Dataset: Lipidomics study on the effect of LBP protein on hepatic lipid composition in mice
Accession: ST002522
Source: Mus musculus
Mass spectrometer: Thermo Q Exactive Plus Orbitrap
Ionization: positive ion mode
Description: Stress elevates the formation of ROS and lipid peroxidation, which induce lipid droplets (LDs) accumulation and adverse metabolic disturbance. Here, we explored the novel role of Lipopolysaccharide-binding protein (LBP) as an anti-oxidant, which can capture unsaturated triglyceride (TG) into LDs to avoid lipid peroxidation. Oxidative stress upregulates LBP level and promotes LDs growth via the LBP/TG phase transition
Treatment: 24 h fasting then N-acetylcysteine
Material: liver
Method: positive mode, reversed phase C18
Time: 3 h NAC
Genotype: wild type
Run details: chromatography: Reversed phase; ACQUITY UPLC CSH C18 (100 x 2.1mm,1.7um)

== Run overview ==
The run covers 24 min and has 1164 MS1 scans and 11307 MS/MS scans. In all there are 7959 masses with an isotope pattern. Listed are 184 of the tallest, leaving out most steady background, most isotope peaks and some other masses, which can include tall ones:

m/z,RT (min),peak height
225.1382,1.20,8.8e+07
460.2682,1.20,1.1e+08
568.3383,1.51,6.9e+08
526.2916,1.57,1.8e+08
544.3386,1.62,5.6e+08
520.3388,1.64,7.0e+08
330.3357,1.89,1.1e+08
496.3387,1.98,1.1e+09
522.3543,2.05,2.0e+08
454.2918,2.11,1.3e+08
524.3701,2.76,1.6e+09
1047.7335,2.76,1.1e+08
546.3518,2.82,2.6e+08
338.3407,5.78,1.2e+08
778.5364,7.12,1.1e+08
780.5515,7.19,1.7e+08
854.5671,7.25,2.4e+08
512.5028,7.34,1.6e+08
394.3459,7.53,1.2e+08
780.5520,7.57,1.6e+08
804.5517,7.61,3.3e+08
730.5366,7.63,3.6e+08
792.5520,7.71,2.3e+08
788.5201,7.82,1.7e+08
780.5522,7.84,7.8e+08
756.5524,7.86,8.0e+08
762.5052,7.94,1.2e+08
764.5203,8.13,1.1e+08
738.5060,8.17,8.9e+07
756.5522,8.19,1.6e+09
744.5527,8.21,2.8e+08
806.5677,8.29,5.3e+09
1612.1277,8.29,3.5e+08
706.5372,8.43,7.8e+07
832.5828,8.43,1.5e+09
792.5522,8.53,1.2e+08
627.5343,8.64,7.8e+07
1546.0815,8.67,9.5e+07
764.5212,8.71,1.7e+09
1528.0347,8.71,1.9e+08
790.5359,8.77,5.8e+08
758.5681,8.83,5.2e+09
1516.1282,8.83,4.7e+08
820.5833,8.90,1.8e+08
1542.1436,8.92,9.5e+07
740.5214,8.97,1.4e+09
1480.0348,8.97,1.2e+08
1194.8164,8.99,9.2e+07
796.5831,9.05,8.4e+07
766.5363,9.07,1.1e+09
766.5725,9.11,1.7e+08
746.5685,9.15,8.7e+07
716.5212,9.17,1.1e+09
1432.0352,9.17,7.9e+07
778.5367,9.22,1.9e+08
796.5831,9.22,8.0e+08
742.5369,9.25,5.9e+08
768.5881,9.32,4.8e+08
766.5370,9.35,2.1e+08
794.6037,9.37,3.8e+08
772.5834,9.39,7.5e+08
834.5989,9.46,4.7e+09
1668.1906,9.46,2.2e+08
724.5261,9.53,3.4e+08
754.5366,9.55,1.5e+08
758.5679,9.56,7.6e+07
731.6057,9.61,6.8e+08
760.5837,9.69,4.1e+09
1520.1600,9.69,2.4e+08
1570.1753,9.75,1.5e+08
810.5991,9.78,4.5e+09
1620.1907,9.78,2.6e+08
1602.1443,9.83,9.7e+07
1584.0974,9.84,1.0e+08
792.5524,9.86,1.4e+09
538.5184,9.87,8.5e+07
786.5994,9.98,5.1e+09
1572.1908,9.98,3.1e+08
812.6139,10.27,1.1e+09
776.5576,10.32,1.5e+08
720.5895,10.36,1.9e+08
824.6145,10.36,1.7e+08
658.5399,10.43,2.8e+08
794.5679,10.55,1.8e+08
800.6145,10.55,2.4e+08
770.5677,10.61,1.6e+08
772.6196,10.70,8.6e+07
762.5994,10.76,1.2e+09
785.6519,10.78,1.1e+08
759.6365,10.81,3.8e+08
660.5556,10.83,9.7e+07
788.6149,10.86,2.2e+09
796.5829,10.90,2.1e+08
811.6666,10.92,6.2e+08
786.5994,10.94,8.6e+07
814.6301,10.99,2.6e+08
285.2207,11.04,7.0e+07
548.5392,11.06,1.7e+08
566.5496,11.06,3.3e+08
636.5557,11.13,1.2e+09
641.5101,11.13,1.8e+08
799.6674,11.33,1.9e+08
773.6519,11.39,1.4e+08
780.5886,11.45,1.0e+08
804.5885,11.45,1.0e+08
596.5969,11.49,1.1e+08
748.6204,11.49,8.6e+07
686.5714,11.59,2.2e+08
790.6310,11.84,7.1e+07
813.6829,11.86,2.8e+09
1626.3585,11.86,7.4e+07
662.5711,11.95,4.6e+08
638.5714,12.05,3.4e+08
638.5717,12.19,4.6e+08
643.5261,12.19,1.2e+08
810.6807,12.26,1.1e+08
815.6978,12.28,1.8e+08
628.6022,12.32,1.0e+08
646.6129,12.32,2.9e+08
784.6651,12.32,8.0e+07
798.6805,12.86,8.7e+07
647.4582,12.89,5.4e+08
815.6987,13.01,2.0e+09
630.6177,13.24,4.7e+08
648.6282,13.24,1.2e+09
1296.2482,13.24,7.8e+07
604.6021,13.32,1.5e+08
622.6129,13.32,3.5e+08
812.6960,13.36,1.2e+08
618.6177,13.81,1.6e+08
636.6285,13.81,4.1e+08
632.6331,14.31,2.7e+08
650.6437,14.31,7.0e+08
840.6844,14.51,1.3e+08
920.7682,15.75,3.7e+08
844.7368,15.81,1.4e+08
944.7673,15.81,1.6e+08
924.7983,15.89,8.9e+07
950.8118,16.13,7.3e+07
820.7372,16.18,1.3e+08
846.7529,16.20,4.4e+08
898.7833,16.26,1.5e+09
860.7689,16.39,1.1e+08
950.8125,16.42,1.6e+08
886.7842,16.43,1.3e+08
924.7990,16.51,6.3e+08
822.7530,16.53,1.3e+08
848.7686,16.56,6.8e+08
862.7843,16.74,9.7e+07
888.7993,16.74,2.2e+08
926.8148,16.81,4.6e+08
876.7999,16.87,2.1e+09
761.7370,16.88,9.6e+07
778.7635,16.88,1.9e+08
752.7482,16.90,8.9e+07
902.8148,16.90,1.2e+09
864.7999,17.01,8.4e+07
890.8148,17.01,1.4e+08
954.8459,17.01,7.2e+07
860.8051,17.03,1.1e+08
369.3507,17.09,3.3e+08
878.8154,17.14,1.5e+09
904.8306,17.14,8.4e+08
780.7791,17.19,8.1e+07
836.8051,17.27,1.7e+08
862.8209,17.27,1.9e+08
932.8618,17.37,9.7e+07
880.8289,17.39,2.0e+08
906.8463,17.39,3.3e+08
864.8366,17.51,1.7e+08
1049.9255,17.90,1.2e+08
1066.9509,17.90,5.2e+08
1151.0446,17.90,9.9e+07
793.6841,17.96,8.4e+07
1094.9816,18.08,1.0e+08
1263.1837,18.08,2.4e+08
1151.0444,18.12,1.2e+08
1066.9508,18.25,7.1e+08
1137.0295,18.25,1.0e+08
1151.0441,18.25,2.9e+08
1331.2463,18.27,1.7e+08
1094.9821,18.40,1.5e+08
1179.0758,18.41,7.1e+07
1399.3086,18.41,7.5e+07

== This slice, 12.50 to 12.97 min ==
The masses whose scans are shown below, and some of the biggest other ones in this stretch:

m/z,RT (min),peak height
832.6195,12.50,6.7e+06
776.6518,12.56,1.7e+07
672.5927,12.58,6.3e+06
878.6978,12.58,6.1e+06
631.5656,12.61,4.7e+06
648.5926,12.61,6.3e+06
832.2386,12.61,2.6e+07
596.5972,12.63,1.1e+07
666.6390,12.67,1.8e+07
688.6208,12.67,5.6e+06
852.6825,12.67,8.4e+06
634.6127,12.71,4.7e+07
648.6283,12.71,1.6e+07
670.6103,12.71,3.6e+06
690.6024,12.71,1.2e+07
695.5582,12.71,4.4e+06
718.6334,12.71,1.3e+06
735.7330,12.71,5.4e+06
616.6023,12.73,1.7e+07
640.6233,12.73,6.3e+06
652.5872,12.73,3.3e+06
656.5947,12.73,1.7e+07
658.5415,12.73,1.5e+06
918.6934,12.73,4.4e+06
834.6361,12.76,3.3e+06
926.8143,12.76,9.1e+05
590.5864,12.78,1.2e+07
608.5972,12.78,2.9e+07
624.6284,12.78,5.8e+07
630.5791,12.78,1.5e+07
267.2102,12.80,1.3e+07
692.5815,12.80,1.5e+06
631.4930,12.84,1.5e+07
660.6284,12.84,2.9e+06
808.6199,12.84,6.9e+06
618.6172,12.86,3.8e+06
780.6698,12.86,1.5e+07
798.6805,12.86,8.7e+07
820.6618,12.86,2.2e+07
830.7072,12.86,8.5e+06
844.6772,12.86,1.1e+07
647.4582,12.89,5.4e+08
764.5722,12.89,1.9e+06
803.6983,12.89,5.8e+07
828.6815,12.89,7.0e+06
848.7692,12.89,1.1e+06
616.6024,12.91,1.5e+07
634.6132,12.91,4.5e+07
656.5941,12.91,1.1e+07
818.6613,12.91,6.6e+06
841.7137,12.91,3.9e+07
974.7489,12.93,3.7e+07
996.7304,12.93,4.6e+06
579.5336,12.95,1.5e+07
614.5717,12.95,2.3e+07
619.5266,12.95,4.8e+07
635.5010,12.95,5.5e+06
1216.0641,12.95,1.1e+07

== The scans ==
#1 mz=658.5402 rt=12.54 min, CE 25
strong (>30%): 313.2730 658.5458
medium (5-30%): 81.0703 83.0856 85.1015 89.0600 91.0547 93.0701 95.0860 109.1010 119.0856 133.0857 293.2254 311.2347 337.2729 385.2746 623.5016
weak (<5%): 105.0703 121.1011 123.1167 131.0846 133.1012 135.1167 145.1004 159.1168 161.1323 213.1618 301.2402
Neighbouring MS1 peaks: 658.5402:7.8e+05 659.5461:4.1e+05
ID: Likely formula C41H68O5 ([M+NH4]+, ion C41H72NO5+). (p = 0.95). Class: Glycerolipids.
Peak assignments:
  81.0703: C6H9+
  83.0856: C6H11+
  85.1015: C6H13+
  91.0547: C7H7+
  93.0701: C7H9+
  95.0860: C7H11+
  109.1010: C8H13+
  119.0856: C9H11+
  121.1011: C9H13+
  133.1012: C10H13+
  161.1323: C12H17+
  313.2730: C19H37O3+
  337.2729: C21H37O3+
  385.2746: C25H37O3+
  623.5016: C41H67O4+ (H2O + NH3 lost)
  658.5458: precursor

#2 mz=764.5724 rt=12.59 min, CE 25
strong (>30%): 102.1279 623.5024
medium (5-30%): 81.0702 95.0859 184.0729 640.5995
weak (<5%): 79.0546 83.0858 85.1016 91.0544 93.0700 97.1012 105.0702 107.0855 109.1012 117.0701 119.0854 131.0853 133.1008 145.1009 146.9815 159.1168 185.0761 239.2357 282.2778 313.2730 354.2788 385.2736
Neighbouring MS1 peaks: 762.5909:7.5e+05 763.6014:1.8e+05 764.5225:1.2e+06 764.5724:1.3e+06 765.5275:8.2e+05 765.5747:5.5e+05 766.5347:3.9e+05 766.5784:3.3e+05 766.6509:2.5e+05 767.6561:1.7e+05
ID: By mass alone: 102.1279 C6H16N+, 95.0859 C7H11+, 81.0702 C6H9+.

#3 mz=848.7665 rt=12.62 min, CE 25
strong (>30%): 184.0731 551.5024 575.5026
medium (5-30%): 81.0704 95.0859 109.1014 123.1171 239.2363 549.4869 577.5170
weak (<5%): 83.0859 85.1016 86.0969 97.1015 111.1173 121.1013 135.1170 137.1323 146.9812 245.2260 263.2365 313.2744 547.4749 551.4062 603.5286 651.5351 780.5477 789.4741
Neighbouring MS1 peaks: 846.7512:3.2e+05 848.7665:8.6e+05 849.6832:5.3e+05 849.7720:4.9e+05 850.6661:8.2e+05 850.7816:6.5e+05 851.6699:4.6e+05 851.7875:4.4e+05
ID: Level 3: TG 50:2 | C53H98O6 | [M+NH4]+.
Peak assignments:
  81.0704: C6H9+
  83.0859: C6H11+
  95.0859: C7H11+
  109.1014: C8H13+
  123.1171: C9H15+
  239.2363: C16H31O+
  263.2365: C18H31O+
  549.4869: C35H65O4+
  551.5024: C35H67O4+
  575.5026: C37H67O4+

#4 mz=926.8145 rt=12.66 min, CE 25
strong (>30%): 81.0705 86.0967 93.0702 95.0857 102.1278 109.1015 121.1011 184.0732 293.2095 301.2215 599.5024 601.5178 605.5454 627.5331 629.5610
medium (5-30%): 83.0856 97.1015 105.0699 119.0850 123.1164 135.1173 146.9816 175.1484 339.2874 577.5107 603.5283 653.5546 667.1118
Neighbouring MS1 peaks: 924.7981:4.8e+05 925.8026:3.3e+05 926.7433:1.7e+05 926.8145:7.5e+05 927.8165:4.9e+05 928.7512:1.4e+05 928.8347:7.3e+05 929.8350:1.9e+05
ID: By mass alone: 135.1173 C10H15+, 123.1164 C9H15+, 121.1011 C9H13+, 119.0850 C9H11+, 109.1015 C8H13+, 105.0699 C8H9+, 102.1278 C6H16N+, 97.1015 C7H13+, 95.0857 C7H11+, 93.0702 C7H9+, 86.0967 C5H12N+, 83.0856 C6H11+, 81.0705 C6H9+.

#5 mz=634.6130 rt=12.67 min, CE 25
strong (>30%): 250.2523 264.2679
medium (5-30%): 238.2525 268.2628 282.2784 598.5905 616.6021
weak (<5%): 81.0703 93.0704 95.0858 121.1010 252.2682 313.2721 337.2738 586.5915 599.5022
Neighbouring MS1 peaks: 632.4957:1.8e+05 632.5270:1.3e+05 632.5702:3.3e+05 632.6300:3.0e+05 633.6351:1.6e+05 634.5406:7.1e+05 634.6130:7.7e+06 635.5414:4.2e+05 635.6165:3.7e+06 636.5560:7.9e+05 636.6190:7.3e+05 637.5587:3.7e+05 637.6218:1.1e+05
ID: [M+H]+ of Cer 41:2;O2, C41H79NO3 (rule-based lipid annotation). Sum composition; the individual chains are not resolved.
Peak assignments:
  238.2525: C16H32N+
  250.2523: C17H32N+
  252.2682: C17H34N+
  264.2679: C18H34N+
  268.2628: C17H34NO+
  282.2784: C18H36NO+
  598.5905: C41H76NO+ (2 H2O lost)
  616.6021: C41H78NO2+ (H2O lost)

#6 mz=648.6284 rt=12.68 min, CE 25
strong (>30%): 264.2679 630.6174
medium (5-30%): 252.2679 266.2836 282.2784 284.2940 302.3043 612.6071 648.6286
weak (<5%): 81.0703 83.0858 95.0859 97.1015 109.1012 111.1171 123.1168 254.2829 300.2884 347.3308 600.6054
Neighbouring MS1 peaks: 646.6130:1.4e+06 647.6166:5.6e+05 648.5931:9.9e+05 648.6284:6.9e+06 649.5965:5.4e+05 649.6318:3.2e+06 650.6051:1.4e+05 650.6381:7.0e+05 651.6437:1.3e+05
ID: Lipid: Cer 18:1;O2/24:1 (C42H81NO3, [M+H]+). Double-bond positions are not determined.
Peak assignments:
  95.0859: C7H11+
  252.2679: C17H34N+
  264.2679: C18H34N+
  266.2836: C18H36N+
  282.2784: C18H36NO+
  284.2940: C18H38NO+
  612.6071: C42H78NO+ (2 H2O lost)
  630.6174: C42H80NO2+ (H2O lost)
  648.6286: precursor

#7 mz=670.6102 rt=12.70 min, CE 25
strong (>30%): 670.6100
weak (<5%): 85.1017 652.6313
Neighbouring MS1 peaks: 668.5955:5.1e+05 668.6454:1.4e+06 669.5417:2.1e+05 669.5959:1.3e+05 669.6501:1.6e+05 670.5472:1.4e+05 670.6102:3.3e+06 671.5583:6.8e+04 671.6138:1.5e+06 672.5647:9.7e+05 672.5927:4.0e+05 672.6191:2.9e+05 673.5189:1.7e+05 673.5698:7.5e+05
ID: Comes out with scan 6, and together they fit one molecule, C42H81NO3, as [M+H]+ there and [M+Na]+ here. That would make the ion C42H81NNaO3+.

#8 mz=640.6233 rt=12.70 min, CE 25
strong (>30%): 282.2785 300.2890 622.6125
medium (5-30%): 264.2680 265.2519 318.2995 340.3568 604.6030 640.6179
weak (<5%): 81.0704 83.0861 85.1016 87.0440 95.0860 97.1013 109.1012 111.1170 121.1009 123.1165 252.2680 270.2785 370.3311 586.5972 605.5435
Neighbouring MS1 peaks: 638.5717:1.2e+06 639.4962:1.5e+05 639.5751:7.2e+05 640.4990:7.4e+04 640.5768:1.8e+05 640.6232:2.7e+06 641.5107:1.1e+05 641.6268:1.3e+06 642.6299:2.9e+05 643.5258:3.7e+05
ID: Likely the lipid Cer 40:0;O3 (C40H81NO4, [M+H]+). (p = 0.77).
Peak assignments:
  264.2680: C18H34N+
  265.2519: C18H33O+
  282.2785: C18H36NO+
  300.2890: C18H38NO2+
  318.2995: C18H40NO3+
  340.3568: C22H46NO+
  370.3311: C22H44NO3+
  604.6030: C40H78NO2+ (2 H2O lost)
  622.6125: C40H80NO3+ (H2O lost)
  640.6179: precursor

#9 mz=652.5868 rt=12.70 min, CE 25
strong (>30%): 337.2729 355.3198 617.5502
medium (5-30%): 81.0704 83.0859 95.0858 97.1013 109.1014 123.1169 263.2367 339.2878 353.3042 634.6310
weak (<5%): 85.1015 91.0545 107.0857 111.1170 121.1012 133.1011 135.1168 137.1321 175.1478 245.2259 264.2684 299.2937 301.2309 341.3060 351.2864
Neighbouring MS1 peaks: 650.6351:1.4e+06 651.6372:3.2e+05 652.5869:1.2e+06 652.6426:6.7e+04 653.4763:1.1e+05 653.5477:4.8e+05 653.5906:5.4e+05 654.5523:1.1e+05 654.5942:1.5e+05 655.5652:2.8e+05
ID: Fragments are those of a diacylglycerol. Mass fits DG 18:2_19:0, C40H74O5, as [M+NH4]+. Double-bond positions are not determined.
Peak assignments:
  81.0704: C6H9+
  83.0859: C6H11+
  85.1015: C6H13+
  95.0858: C7H11+
  97.1013: C7H13+
  109.1014: C8H13+
  123.1169: C9H15+
  245.2259: C18H29+
  263.2367: C18H31O+
  337.2729: C21H37O3+
  341.3060: C21H41O3+
  353.3042: C22H41O3+
  355.3198: C22H43O3+
  617.5502: C40H73O4+ (H2O + NH3 lost)

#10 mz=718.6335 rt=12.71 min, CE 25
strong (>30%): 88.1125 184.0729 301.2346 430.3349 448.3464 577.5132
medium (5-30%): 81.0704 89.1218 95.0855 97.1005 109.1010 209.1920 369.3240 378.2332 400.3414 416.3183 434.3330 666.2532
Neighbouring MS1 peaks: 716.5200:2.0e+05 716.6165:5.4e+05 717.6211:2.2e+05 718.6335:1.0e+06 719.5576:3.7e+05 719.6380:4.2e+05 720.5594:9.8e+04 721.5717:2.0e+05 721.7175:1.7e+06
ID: By mass alone: 109.1010 C8H13+, 95.0855 C7H11+, 88.1125 C5H14N+, 81.0704 C6H9+.

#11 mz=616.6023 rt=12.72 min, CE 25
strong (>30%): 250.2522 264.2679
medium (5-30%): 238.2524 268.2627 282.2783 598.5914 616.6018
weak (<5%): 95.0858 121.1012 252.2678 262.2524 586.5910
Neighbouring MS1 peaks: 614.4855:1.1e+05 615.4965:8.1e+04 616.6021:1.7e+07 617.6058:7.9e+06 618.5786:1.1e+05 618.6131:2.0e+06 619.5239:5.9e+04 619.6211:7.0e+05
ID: Elutes with scan 5, and the two masses fit one molecule, C41H79NO3, as [M+H]+ there and [M+H-H2O]+ here. The ion is then C41H78NO2+.
Peak assignments:
  238.2524: C16H32N+
  250.2522: C17H32N+
  264.2679: C18H34N+
  598.5914: C41H76NO+ (H2O lost)
  616.6018: precursor

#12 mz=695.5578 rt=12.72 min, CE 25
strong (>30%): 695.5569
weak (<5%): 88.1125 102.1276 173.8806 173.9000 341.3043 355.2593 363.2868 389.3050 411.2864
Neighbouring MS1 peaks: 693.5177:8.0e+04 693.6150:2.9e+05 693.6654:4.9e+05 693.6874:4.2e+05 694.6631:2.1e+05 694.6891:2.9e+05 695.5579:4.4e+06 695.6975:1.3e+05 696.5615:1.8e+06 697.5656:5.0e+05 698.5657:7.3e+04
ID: Tentative composition C43H76NaO5+.

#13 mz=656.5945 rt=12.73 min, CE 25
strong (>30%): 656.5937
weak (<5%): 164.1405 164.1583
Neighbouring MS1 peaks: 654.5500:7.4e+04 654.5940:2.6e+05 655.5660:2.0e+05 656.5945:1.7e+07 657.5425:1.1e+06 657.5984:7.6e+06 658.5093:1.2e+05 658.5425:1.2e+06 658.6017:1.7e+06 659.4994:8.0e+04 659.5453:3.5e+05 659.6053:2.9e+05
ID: Elutes with scan 5, and the two masses fit one molecule, C41H79NO3, as [M+H]+ there and [M+Na]+ here. Lipid Cer 41:2;O2 (C41H79NO3, [M+Na]+); chains and positions are not fixed. This ion alone may not settle the call. (p = 0.92).
Peak assignments:
  164.1405: C9H19NNa+
  656.5937: precursor

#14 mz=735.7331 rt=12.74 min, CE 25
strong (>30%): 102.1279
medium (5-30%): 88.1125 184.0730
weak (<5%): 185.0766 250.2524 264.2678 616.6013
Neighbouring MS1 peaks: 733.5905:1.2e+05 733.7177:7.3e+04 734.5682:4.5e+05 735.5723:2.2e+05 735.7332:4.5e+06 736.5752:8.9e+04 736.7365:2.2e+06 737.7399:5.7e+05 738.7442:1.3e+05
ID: By mass alone: 102.1279 C6H16N+, 88.1125 C5H14N+. Formula candidates: C47H95N2O3+, score 0.42.

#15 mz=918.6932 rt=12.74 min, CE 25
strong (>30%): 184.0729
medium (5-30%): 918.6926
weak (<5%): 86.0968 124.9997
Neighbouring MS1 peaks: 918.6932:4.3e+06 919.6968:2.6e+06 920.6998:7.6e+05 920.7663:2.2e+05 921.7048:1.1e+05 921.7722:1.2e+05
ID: Likely formula C54H96NO8P ([M+H]+, ion C54H97NO8P+). (p = 1.00). Class: Glycerophospholipids.
Peak assignments:
  86.0968: C5H12N+
  184.0729: C5H15NO4P+
  918.6926: precursor

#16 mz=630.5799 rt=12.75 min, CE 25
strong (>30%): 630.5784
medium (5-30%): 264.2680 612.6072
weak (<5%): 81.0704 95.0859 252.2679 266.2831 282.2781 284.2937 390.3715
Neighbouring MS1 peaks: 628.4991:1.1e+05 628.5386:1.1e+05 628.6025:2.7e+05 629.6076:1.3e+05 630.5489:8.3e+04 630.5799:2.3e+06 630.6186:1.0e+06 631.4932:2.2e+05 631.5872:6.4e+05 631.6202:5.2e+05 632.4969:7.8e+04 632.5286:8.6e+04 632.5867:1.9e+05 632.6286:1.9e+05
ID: Composition C39H77NNaO3+; not identified further. This ion alone may not settle the call.

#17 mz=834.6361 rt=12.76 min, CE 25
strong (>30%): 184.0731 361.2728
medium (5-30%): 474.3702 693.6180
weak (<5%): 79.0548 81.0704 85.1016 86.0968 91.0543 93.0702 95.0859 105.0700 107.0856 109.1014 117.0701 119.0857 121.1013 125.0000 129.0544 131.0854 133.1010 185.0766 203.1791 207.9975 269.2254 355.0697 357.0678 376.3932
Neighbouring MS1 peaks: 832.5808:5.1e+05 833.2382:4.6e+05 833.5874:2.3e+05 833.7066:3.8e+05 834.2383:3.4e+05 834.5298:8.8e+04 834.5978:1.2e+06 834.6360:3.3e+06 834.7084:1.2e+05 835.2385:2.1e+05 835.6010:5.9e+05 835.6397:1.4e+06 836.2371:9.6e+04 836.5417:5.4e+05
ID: Composition C49H89NO7P+; not identified further. (p = 0.93). Class: Glycerophospholipids.
Peak assignments:
  86.0968: C5H12N+
  184.0731: C5H15NO4P+
  203.1791: C15H23+
  361.2728: C23H37O3+
  474.3702: C26H53NO4P+

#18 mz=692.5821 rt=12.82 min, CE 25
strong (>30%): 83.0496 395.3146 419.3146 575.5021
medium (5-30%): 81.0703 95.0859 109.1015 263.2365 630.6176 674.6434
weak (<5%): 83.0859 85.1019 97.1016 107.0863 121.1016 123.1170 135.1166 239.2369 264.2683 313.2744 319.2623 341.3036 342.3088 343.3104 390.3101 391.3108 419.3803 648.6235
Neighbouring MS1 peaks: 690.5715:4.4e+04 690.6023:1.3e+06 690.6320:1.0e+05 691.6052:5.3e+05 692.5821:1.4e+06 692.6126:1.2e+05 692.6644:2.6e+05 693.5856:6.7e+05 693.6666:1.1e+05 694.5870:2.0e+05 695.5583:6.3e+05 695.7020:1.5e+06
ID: Formula candidates: C42H78NO6+, score 0.89. The first would be C42H74O6 as [M+NH4]+. If C42H78NO6+: fragments: 575.5021 C37H67O4+, 419.3146 C26H43O4+, 395.3146 C24H43O4+, 263.2365 C18H31O+, 123.1170 C9H15+, 109.1015 C8H13+, 95.0859 C7H11+, 83.0496 C5H7O+, 81.0703 C6H9+. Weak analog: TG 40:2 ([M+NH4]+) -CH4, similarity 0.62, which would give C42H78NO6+.

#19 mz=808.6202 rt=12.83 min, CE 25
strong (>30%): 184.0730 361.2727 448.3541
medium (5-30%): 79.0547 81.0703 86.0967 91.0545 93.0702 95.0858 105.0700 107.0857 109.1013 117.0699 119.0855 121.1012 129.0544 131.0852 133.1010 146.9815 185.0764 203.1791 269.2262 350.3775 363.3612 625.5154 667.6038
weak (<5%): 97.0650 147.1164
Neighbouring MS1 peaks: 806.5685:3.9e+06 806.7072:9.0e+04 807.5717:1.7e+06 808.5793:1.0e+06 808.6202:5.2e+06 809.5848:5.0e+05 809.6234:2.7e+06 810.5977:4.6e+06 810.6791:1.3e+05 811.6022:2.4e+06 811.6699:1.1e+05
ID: Composition C47H87NO7P+; not identified further. (p = 0.93). Class: Glycerophospholipids.
Peak assignments:
  79.0547: C6H7+
  81.0703: C6H9+
  86.0967: C5H12N+
  91.0545: C7H7+
  93.0702: C7H9+
  95.0858: C7H11+
  97.0650: C6H9O+
  105.0700: C8H9+
  107.0857: C8H11+
  109.1013: C8H13+
  117.0699: C9H9+
  119.0855: C9H11+
  121.1012: C9H13+
  129.0544: C6H9O3+
  131.0852: C10H11+
  133.1010: C10H13+
  147.1164: C11H15+
  184.0730: C5H15NO4P+
  203.1791: C15H23+
  269.2262: C20H29+
  350.3775: C24H48N+
  361.2727: C23H37O3+
  363.3612: C25H47O+
  448.3541: C24H51NO4P+
  625.5154: C34H74O7P+
  667.6038: C45H79O3+

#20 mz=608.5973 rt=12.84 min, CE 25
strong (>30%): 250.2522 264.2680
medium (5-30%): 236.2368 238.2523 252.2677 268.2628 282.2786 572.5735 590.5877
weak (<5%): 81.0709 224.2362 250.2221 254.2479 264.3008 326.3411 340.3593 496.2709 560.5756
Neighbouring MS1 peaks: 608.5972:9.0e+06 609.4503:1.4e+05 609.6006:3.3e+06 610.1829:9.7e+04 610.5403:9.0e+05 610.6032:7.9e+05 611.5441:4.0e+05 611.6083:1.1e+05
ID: Level 3: Cer 39:1;O2 | C39H77NO3 | [M+H]+.
Peak assignments:
  236.2368: C16H30N+
  238.2523: C16H32N+
  250.2522: C17H32N+
  264.2680: C18H34N+
  268.2628: C17H34NO+
  282.2786: C18H36NO+
  590.5877: C39H76NO2+ (H2O lost)

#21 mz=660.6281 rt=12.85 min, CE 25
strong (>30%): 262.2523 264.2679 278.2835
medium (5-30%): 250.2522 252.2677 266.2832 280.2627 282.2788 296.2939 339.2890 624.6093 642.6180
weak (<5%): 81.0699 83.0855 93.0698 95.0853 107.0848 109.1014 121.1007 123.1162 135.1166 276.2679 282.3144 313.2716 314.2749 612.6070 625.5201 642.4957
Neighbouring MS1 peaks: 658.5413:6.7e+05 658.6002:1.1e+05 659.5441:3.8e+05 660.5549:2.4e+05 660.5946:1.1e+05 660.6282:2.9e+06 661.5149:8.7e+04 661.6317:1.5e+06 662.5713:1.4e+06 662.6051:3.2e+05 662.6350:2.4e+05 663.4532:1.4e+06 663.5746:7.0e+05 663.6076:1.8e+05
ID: ceramide; Cer 43:3;O2; C43H81NO3; [M+H]+. Sum composition; the individual chains are not resolved.
Peak assignments:
  250.2522: C17H32N+
  262.2523: C18H32N+
  264.2679: C18H34N+
  278.2835: C19H36N+
  280.2627: C18H34NO+
  282.2788: C18H36NO+
  339.2890: C21H39O3+
  624.6093: C43H78NO+ (2 H2O lost)
  642.6180: C43H80NO2+ (H2O lost)

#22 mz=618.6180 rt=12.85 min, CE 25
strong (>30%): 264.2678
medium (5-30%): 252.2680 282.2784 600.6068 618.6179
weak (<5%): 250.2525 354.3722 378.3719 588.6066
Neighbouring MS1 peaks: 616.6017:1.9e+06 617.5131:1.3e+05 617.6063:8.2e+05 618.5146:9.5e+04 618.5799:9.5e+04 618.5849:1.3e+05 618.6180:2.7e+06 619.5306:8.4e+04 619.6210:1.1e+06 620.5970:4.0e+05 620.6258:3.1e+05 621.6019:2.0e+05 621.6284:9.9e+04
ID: Composition C41H80NO2+; not identified further. (p = 1.00). Class: Sphingolipids.
Peak assignments:
  252.2680: C17H34N+
  264.2678: C18H34N+
  282.2784: C18H36NO+
  600.6068: C41H78NO+ (H2O lost)
  618.6179: precursor

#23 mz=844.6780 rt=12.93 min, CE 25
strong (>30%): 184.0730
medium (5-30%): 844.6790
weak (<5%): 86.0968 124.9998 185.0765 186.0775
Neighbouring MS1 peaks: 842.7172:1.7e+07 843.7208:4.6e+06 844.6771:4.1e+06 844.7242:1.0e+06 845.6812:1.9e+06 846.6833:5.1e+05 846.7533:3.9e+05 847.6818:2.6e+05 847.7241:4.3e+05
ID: PC 40:1, C48H94NO8P, [M+H]+; phosphatidylcholine by its class-specific fragments.
Peak assignments:
  184.0730: C5H15NO4P+
  844.6790: precursor

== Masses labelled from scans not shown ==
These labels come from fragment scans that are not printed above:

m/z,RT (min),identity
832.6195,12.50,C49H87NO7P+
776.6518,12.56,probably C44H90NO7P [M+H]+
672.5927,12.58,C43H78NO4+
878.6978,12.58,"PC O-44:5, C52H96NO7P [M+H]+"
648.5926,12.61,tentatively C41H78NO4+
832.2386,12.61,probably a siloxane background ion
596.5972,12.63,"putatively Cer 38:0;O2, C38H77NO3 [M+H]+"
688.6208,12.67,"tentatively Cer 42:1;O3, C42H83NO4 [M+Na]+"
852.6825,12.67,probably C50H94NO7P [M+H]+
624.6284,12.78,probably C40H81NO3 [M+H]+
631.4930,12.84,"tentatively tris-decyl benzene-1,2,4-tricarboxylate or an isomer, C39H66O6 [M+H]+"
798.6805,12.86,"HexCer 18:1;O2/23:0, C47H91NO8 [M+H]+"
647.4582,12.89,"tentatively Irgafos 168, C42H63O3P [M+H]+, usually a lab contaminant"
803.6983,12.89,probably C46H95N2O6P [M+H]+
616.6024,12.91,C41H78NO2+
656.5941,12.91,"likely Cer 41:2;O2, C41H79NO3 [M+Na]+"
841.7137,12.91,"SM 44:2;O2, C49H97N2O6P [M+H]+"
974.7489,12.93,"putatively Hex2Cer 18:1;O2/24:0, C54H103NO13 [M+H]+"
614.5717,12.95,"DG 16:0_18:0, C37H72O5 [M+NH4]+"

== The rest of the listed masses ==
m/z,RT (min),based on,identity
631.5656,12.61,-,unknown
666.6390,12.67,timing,probably [M+H]+ of the molecule that gives 688.6208 (tentatively Cer 42:1;O3)
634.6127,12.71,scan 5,"Cer 41:2;O2, C41H79NO3 [M+H]+"
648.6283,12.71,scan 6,"Cer 18:1;O2/24:1, C42H81NO3 [M+H]+"
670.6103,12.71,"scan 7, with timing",probably [M+Na]+ of the molecule that gives 648.6283 (Cer 18:1;O2/24:1)
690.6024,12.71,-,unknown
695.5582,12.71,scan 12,tentatively C43H76NaO5+
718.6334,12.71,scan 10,unknown
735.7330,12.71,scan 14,unknown
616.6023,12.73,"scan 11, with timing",probably [M+H-H2O]+ of the molecule that gives 634.6127 (Cer 41:2;O2)
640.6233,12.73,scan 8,"likely Cer 40:0;O3, C40H81NO4 [M+H]+"
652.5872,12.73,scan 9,"DG 18:2_19:0, C40H74O5 [M+NH4]+"
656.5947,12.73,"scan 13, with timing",probably [M+Na]+ of the molecule that gives 634.6127 (Cer 41:2;O2)
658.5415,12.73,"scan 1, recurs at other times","probably C41H68O5 [M+NH4]+ (perhaps background, or a peak's tail)"
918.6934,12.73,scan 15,probably C54H96NO8P [M+H]+
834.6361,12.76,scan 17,C49H89NO7P+
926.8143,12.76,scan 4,unknown
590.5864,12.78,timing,probably [M+H-H2O]+ of the molecule that gives 608.5972 (Cer 39:1;O2)
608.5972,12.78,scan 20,"Cer 39:1;O2, C39H77NO3 [M+H]+"
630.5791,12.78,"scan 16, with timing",probably [M+Na]+ of the molecule that gives 608.5972 (Cer 39:1;O2)
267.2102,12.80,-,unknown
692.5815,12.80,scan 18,unknown
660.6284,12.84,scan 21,"Cer 43:3;O2, C43H81NO3 [M+H]+"
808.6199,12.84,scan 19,C47H87NO7P+
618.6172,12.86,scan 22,C41H80NO2+
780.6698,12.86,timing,probably [M+H-H2O]+ of the molecule that gives 798.6805 (HexCer 18:1;O2/23:0)
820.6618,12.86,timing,probably [M+Na]+ of the molecule that gives 798.6805 (HexCer 18:1;O2/23:0)
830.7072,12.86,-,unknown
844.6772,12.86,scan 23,"PC 40:1, C48H94NO8P [M+H]+"
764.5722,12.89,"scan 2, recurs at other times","unknown (perhaps background, or a peak's tail)"
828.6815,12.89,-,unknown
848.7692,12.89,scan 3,"TG 50:2, C53H98O6 [M+NH4]+"
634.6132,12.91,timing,probably [M+H]+ of the molecule that gives 656.5941 (likely Cer 41:2;O2)
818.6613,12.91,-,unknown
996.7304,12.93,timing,probably [M+Na]+ of the molecule that gives 974.7489 (putatively Hex2Cer 18:1;O2/24:0)
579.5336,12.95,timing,probably [M+H-H2O]+ of the molecule that gives 614.5717 (DG 16:0_18:0)
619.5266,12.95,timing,probably [M+Na]+ of the molecule that gives 614.5717 (DG 16:0_18:0)
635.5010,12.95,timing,probably [M+K]+ of the molecule that gives 614.5717 (DG 16:0_18:0)
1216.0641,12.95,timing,probably [2M+Na]+ of the molecule that gives 614.5717 (DG 16:0_18:0)

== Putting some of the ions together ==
- At 12.67 min, 2 masses probably come from one molecule, tentatively Cer 42:1;O3 (C42H83NO4): 688.6208 [M+Na]+ and 666.6390 [M+H]+.
- At 12.71 min, 3 masses probably come from one molecule, Cer 41:2;O2 (C41H79NO3): 634.6127 [M+H]+, 656.5947 [M+Na]+ and 616.6023 [M+H-H2O]+.
- At 12.71 min, 2 masses probably come from one molecule, Cer 18:1;O2/24:1 (C42H81NO3): 648.6283 [M+H]+ and 670.6103 [M+Na]+.
- At 12.78 min, 3 masses probably come from one molecule, Cer 39:1;O2 (C39H77NO3): 608.5972 [M+H]+, 630.5791 [M+Na]+ and 590.5864 [M+H-H2O]+.
- At 12.86 min, 3 masses probably come from one molecule, HexCer 18:1;O2/23:0 (C47H91NO8): 798.6805 [M+H]+, 820.6618 [M+Na]+ and 780.6698 [M+H-H2O]+.
- At 12.91 min, 2 masses probably come from one molecule, likely Cer 41:2;O2 (C41H79NO3): 656.5941 [M+Na]+ and 634.6132 [M+H]+.
- At 12.93 min, 2 masses probably come from one molecule, putatively Hex2Cer 18:1;O2/24:0 (C54H103NO13): 974.7489 [M+H]+ and 996.7304 [M+Na]+.
- At 12.95 min, 5 masses probably come from one molecule, DG 16:0_18:0 (C37H72O5): 614.5717 [M+NH4]+, 619.5266 [M+Na]+, 635.5010 [M+K]+, 579.5336 [M+H-H2O]+ and 1216.0641 [2M+Na]+.